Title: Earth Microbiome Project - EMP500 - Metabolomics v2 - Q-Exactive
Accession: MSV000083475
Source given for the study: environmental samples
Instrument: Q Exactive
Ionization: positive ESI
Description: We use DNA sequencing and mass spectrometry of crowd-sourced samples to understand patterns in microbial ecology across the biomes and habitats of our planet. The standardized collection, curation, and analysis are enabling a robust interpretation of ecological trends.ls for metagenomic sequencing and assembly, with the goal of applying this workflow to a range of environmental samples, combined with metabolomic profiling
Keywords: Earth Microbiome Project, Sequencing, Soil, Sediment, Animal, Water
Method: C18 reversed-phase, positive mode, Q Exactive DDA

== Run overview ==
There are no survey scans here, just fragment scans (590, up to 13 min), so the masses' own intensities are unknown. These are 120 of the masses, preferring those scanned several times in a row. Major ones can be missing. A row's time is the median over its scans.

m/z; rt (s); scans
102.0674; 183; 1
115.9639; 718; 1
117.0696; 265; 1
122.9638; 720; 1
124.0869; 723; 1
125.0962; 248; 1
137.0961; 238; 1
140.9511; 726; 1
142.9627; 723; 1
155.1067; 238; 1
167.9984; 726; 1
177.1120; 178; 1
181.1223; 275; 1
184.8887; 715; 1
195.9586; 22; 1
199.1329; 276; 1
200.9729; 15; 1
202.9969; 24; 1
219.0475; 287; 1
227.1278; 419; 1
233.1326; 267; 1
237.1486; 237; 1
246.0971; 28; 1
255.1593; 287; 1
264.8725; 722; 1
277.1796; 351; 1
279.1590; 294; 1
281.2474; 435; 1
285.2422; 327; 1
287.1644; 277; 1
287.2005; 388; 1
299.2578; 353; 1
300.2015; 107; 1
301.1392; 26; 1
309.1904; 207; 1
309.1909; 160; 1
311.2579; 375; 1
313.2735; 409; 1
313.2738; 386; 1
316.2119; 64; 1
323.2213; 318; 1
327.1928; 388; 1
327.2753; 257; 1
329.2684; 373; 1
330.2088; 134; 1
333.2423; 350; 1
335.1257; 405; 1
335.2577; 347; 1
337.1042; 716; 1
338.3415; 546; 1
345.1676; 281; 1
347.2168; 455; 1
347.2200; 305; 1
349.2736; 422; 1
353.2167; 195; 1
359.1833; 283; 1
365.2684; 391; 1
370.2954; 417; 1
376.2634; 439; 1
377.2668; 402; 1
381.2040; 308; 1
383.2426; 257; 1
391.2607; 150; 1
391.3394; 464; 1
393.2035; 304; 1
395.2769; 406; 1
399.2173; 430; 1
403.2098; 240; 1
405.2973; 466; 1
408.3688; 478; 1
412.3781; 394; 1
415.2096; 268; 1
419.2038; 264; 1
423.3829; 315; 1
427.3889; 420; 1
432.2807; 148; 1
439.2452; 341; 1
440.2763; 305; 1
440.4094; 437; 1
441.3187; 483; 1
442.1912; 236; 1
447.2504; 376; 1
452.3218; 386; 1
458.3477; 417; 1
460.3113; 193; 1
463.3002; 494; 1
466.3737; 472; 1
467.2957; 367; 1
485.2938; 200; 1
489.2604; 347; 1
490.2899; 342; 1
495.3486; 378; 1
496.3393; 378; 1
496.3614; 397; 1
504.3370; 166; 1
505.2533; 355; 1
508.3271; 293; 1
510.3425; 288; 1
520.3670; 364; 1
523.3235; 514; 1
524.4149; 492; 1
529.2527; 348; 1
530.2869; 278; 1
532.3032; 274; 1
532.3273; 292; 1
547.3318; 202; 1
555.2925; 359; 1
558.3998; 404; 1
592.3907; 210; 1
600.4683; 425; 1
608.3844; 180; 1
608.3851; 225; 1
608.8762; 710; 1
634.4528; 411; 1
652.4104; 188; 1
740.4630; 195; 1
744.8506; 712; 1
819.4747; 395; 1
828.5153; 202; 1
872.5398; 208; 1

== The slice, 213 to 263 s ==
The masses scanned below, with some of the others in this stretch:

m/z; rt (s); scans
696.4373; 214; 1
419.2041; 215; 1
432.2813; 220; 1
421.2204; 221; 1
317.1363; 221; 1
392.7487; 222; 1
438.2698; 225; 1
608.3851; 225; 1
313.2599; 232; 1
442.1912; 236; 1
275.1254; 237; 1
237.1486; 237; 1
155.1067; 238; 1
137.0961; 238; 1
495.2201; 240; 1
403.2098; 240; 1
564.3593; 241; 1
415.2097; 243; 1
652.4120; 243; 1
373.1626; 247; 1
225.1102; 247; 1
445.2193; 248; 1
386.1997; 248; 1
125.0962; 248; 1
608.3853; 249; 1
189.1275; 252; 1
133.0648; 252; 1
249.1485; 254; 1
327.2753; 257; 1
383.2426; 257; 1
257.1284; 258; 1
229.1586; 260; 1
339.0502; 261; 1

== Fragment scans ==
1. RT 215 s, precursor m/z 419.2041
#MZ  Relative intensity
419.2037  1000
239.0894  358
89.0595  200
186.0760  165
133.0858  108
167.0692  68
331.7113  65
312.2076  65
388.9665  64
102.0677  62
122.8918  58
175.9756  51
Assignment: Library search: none. No formula scored well. By mass alone: 133.0858 C6H13O3+, 89.0595 C4H9O2+. Commonly read as 133.0858 (polyethylene glycol unit), 89.0595 (polyethylene glycol unit), though other structures fit.

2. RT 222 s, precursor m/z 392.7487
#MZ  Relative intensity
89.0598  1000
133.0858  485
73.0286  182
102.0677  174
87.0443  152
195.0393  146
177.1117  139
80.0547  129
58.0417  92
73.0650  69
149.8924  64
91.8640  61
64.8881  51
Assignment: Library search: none. No formula scored well. By mass alone: 133.0858 C6H13O3+, 89.0598 C4H9O2+, 87.0443 C4H7O2+, 73.0650 C4H9O+, 73.0286 C3H5O2+. Commonly read as 133.0858 (polyethylene glycol unit), 89.0598 (polyethylene glycol unit), though other structures fit.

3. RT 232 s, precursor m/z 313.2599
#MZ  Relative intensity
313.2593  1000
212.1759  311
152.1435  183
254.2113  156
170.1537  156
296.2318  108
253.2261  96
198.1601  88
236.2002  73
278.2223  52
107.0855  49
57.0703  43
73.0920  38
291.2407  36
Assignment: Likely formula C16H32N4O2 ([M+H]+, ion C16H33N4O2+).
Peaks:
- m/z 313.2593 precursor
- m/z 278.2223 C16H28N3O+
- m/z 254.2113 C15H28NO2+
- m/z 236.2002 C15H26NO+
- m/z 212.1759 C11H22N3O+
- m/z 198.1601 C10H20N3O+
- m/z 170.1537 C10H20NO+
- m/z 152.1435 C10H18N+
- m/z 107.0855 C8H11+
- m/z 57.0703 C4H9+

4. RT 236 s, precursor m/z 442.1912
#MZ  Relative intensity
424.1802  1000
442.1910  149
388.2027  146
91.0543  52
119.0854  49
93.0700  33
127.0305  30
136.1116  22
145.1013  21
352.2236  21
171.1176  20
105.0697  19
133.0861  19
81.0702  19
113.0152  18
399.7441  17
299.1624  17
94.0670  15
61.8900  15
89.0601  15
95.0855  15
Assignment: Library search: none. No formula scored well. Neutral losses: H2O to 424.1802. By mass alone: 91.0543 C7H7+.

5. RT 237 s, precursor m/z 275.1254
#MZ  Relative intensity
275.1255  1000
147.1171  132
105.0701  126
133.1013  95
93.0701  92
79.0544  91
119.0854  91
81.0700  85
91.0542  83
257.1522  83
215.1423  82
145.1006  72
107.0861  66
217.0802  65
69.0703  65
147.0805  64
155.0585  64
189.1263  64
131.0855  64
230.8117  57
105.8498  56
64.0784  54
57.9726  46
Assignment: Composition C14H20NaO4+; not identified further. Another ion of the same compound would help confirm this.
Peaks:
- m/z 275.1255 precursor
- m/z 147.1171 C11H15+
- m/z 147.0805 C10H11O+
- m/z 145.1006 C11H13+
- m/z 133.1013 C10H13+
- m/z 131.0855 C10H11+
- m/z 119.0854 C9H11+
- m/z 107.0861 C8H11+
- m/z 105.0701 C8H9+
- m/z 93.0701 C7H9+
- m/z 91.0542 C7H7+
- m/z 81.0700 C6H9+
- m/z 79.0544 C6H7+
- m/z 69.0703 C5H9+

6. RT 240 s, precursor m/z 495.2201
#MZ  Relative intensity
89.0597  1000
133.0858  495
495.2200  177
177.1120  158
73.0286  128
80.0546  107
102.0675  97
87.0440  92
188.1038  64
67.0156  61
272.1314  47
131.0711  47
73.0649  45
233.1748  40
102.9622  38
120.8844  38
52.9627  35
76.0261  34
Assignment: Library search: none. Formula candidates: C23H36NaO10+ 0.66. The first would be C23H36O10 as [M+Na]+. If C23H36NaO10+: assigned product ions: 177.1120 C8H17O4+, 133.0858 C6H13O3+, 131.0711 C6H11O3+, 89.0597 C4H9O2+, 87.0440 C4H7O2+, 73.0649 C4H9O+, 73.0286 C3H5O2+, 67.0156 C2H4NaO+.

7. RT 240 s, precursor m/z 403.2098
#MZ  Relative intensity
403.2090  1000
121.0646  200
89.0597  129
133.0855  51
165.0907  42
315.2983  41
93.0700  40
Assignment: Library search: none. Formula candidates: C21H32NaO6+ 0.08. By mass alone: 133.0855 C6H13O3+, 121.0646 C8H9O+, 93.0700 C7H9+, 89.0597 C4H9O2+. Commonly read as 133.0855 (polyethylene glycol unit), 89.0597 (polyethylene glycol unit), though other structures fit.

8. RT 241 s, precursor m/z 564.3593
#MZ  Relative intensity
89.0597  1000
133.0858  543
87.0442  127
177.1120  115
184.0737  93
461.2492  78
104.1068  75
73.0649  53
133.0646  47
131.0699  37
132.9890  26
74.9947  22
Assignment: Composition C24H54NO13+; not identified further. Likely class: Organooxygen compounds.
Peaks:
- m/z 177.1120 C8H17O4+
- m/z 133.0858 C6H13O3+
- m/z 133.0646 C9H9O+
- m/z 89.0597 C4H9O2+
- m/z 87.0442 C4H7O2+
- m/z 73.0649 C4H9O+

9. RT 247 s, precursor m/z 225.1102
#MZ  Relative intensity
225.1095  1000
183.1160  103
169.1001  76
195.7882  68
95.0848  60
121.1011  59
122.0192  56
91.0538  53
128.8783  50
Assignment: Composition C10H18NaO4+; not identified further. Another ion of the same compound would help confirm this.

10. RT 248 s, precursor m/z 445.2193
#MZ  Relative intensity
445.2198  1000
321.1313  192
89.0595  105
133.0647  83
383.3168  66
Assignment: Best ion formula, uncertain: C23H34NaO7+.
Peaks:
- m/z 445.2198 precursor
- m/z 321.1313 C15H22NaO6+
- m/z 133.0647 C9H9O+
- m/z 89.0595 C4H9O2+

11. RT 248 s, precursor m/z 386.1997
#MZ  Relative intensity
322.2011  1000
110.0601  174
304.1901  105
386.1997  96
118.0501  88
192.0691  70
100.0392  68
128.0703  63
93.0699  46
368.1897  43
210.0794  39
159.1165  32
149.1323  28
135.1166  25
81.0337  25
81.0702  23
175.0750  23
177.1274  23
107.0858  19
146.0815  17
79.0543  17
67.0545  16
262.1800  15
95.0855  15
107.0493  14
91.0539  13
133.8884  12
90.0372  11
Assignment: Formula C19H31NO5S ([M+H]+), rings plus double bonds: 5. No structure assigned.
Peaks:
- m/z 386.1997 precursor
- m/z 368.1897 C19H30NO4S+
- m/z 322.2011 C18H28NO4+
- m/z 304.1901 C18H26NO3+
- m/z 192.0691 C7H14NO3S+
- m/z 128.0703 C6H10NO2+
- m/z 118.0501 C4H8NO3+
- m/z 110.0601 C6H8NO+
- m/z 100.0392 C4H6NO2+
- m/z 93.0699 C7H9+

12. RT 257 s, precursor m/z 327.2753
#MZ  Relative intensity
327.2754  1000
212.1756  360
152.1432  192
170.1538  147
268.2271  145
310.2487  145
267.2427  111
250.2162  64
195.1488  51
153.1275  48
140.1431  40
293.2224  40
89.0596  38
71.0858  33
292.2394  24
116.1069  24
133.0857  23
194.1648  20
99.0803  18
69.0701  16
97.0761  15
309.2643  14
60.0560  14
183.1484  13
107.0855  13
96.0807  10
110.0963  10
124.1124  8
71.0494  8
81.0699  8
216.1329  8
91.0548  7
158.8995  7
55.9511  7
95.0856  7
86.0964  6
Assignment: Likely formula C17H34N4O2 ([M+H]+, ion C17H35N4O2+).
Peaks:
- m/z 327.2754 precursor
- m/z 310.2487 C17H32N3O2+
- m/z 268.2271 C16H30NO2+
- m/z 267.2427 C16H31N2O+
- m/z 250.2162 C16H28NO+
- m/z 212.1756 C11H22N3O+
- m/z 195.1488 C11H19N2O+
- m/z 194.1648 C11H20N3+
- m/z 170.1538 C10H20NO+
- m/z 153.1275 C10H17O+
- m/z 152.1432 C10H18N+
- m/z 140.1431 C9H18N+
- m/z 116.1069 C6H14NO+
- m/z 99.0803 C6H11O+
- m/z 97.0761 C5H9N2+
- m/z 71.0858 C5H11+
- m/z 69.0701 C5H9+

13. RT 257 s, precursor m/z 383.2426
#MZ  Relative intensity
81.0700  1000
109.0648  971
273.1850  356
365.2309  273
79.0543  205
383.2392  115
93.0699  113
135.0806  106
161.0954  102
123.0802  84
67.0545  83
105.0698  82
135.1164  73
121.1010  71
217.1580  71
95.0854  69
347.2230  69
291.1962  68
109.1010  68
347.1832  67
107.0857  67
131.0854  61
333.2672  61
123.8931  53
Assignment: Composition C21H35O6+; not identified further.
Peaks:
- m/z 383.2392 precursor
- m/z 365.2309 C21H33O5+
- m/z 291.1962 C18H27O3+
- m/z 273.1850 C18H25O2+
- m/z 217.1580 C15H21O+
- m/z 161.0954 C11H13O+
- m/z 135.1164 C10H15+
- m/z 135.0806 C9H11O+
- m/z 131.0854 C10H11+
- m/z 123.0802 C8H11O+
- m/z 121.1010 C9H13+
- m/z 109.1010 C8H13+
- m/z 109.0648 C7H9O+
- m/z 107.0857 C8H11+
- m/z 105.0698 C8H9+
- m/z 95.0854 C7H11+
- m/z 93.0699 C7H9+
- m/z 81.0700 C6H9+
- m/z 79.0543 C6H7+
- m/z 67.0545 C5H7+

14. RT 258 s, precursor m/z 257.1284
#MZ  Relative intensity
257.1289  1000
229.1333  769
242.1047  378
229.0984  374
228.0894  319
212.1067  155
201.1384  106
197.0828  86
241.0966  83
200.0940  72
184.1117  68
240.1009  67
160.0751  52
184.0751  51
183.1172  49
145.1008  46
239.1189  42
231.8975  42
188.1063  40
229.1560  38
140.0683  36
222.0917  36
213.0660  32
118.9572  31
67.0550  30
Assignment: Composition C15H17N2O2+; not identified further.
Peaks:
- m/z 257.1289 precursor
- m/z 242.1047 C14H14N2O2+•
- m/z 241.0966 C14H13N2O2+
- m/z 240.1009 C15H14NO2+
- m/z 229.1333 C14H17N2O+
- m/z 228.0894 C13H12N2O2+•
- m/z 222.0917 C15H12NO+
- m/z 213.0660 C12H9N2O2+
- m/z 212.1067 C14H14NO+
- m/z 201.1384 C13H17N2+
- m/z 197.0828 C13H11NO+•
- m/z 188.1063 C12H14NO+
- m/z 184.1117 C13H14N+
- m/z 184.0751 C12H10NO+
- m/z 183.1172 C14H15+
- m/z 160.0751 C10H10NO+
- m/z 145.1008 C11H13+

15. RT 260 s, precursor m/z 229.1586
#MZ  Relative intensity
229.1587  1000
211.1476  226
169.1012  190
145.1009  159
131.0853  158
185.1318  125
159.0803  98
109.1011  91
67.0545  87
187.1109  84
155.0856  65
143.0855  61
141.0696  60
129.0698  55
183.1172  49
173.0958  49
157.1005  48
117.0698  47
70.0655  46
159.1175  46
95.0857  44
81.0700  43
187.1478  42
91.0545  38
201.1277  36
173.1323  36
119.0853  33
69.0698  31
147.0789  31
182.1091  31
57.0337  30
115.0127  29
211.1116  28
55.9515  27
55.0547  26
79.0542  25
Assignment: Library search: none. No formula scored well. Neutral losses: H2O to 211.1476, C3H6 to 187.1109, C2H6O to 183.1172, C4H8 to 173.0958. By mass alone: 173.1323 C13H17+, 169.1012 C13H13+, 155.0856 C12H11+, 145.1009 C11H13+, 143.0855 C11H11+, 141.0696 C11H9+, 131.0853 C10H11+, 129.0698 C10H9+, 119.0853 C9H11+, 117.0698 C9H9+, 109.1011 C8H13+, 95.0857 C7H11+, 91.0545 C7H7+, 81.0700 C6H9+, 79.0542 C6H7+, 69.0698 C5H9+, 67.0545 C5H7+, 57.0337 C3H5O+, 55.0547 C4H7+. Commonly read as 91.0545 (benzyl or tropylium), though other structures fit.

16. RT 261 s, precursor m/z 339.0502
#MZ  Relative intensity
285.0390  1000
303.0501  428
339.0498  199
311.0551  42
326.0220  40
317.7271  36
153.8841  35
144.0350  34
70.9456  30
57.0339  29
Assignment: Best ion formula, uncertain: C18H11O7+. May be an in-source fragment.
Peaks:
- m/z 339.0498 precursor
- m/z 311.0551 C17H11O6+
- m/z 285.0390 C15H9O6+

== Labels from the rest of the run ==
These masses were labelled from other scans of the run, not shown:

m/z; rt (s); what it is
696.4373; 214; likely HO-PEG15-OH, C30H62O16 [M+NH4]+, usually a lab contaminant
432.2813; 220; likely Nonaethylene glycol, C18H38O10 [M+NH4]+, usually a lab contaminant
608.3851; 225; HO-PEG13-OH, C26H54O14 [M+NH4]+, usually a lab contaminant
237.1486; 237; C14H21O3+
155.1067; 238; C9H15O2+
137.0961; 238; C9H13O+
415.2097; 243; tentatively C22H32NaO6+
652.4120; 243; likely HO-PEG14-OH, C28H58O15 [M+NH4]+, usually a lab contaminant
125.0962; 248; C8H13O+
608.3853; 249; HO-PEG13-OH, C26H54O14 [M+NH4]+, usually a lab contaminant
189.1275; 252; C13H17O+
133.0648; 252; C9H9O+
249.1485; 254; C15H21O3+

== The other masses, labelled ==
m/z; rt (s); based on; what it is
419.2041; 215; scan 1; unlabelled
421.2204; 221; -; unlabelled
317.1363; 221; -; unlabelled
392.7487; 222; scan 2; unlabelled
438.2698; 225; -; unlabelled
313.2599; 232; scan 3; probably C16H32N4O2 [M+H]+
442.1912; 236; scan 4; unlabelled
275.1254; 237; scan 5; probably C14H20NaO4+
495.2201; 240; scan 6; unlabelled
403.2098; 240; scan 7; unlabelled
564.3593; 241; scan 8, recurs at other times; C24H54NO13+ (perhaps background, or a peak's tail)
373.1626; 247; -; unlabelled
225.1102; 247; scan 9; probably C10H18NaO4+
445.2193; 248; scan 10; tentatively C23H34NaO7+
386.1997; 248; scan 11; probably C19H31NO5S [M+H]+
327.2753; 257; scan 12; probably C17H34N4O2 [M+H]+
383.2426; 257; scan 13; C21H35O6+
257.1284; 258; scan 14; C15H17N2O2+
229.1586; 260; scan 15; unlabelled
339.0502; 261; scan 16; tentatively C18H11O7+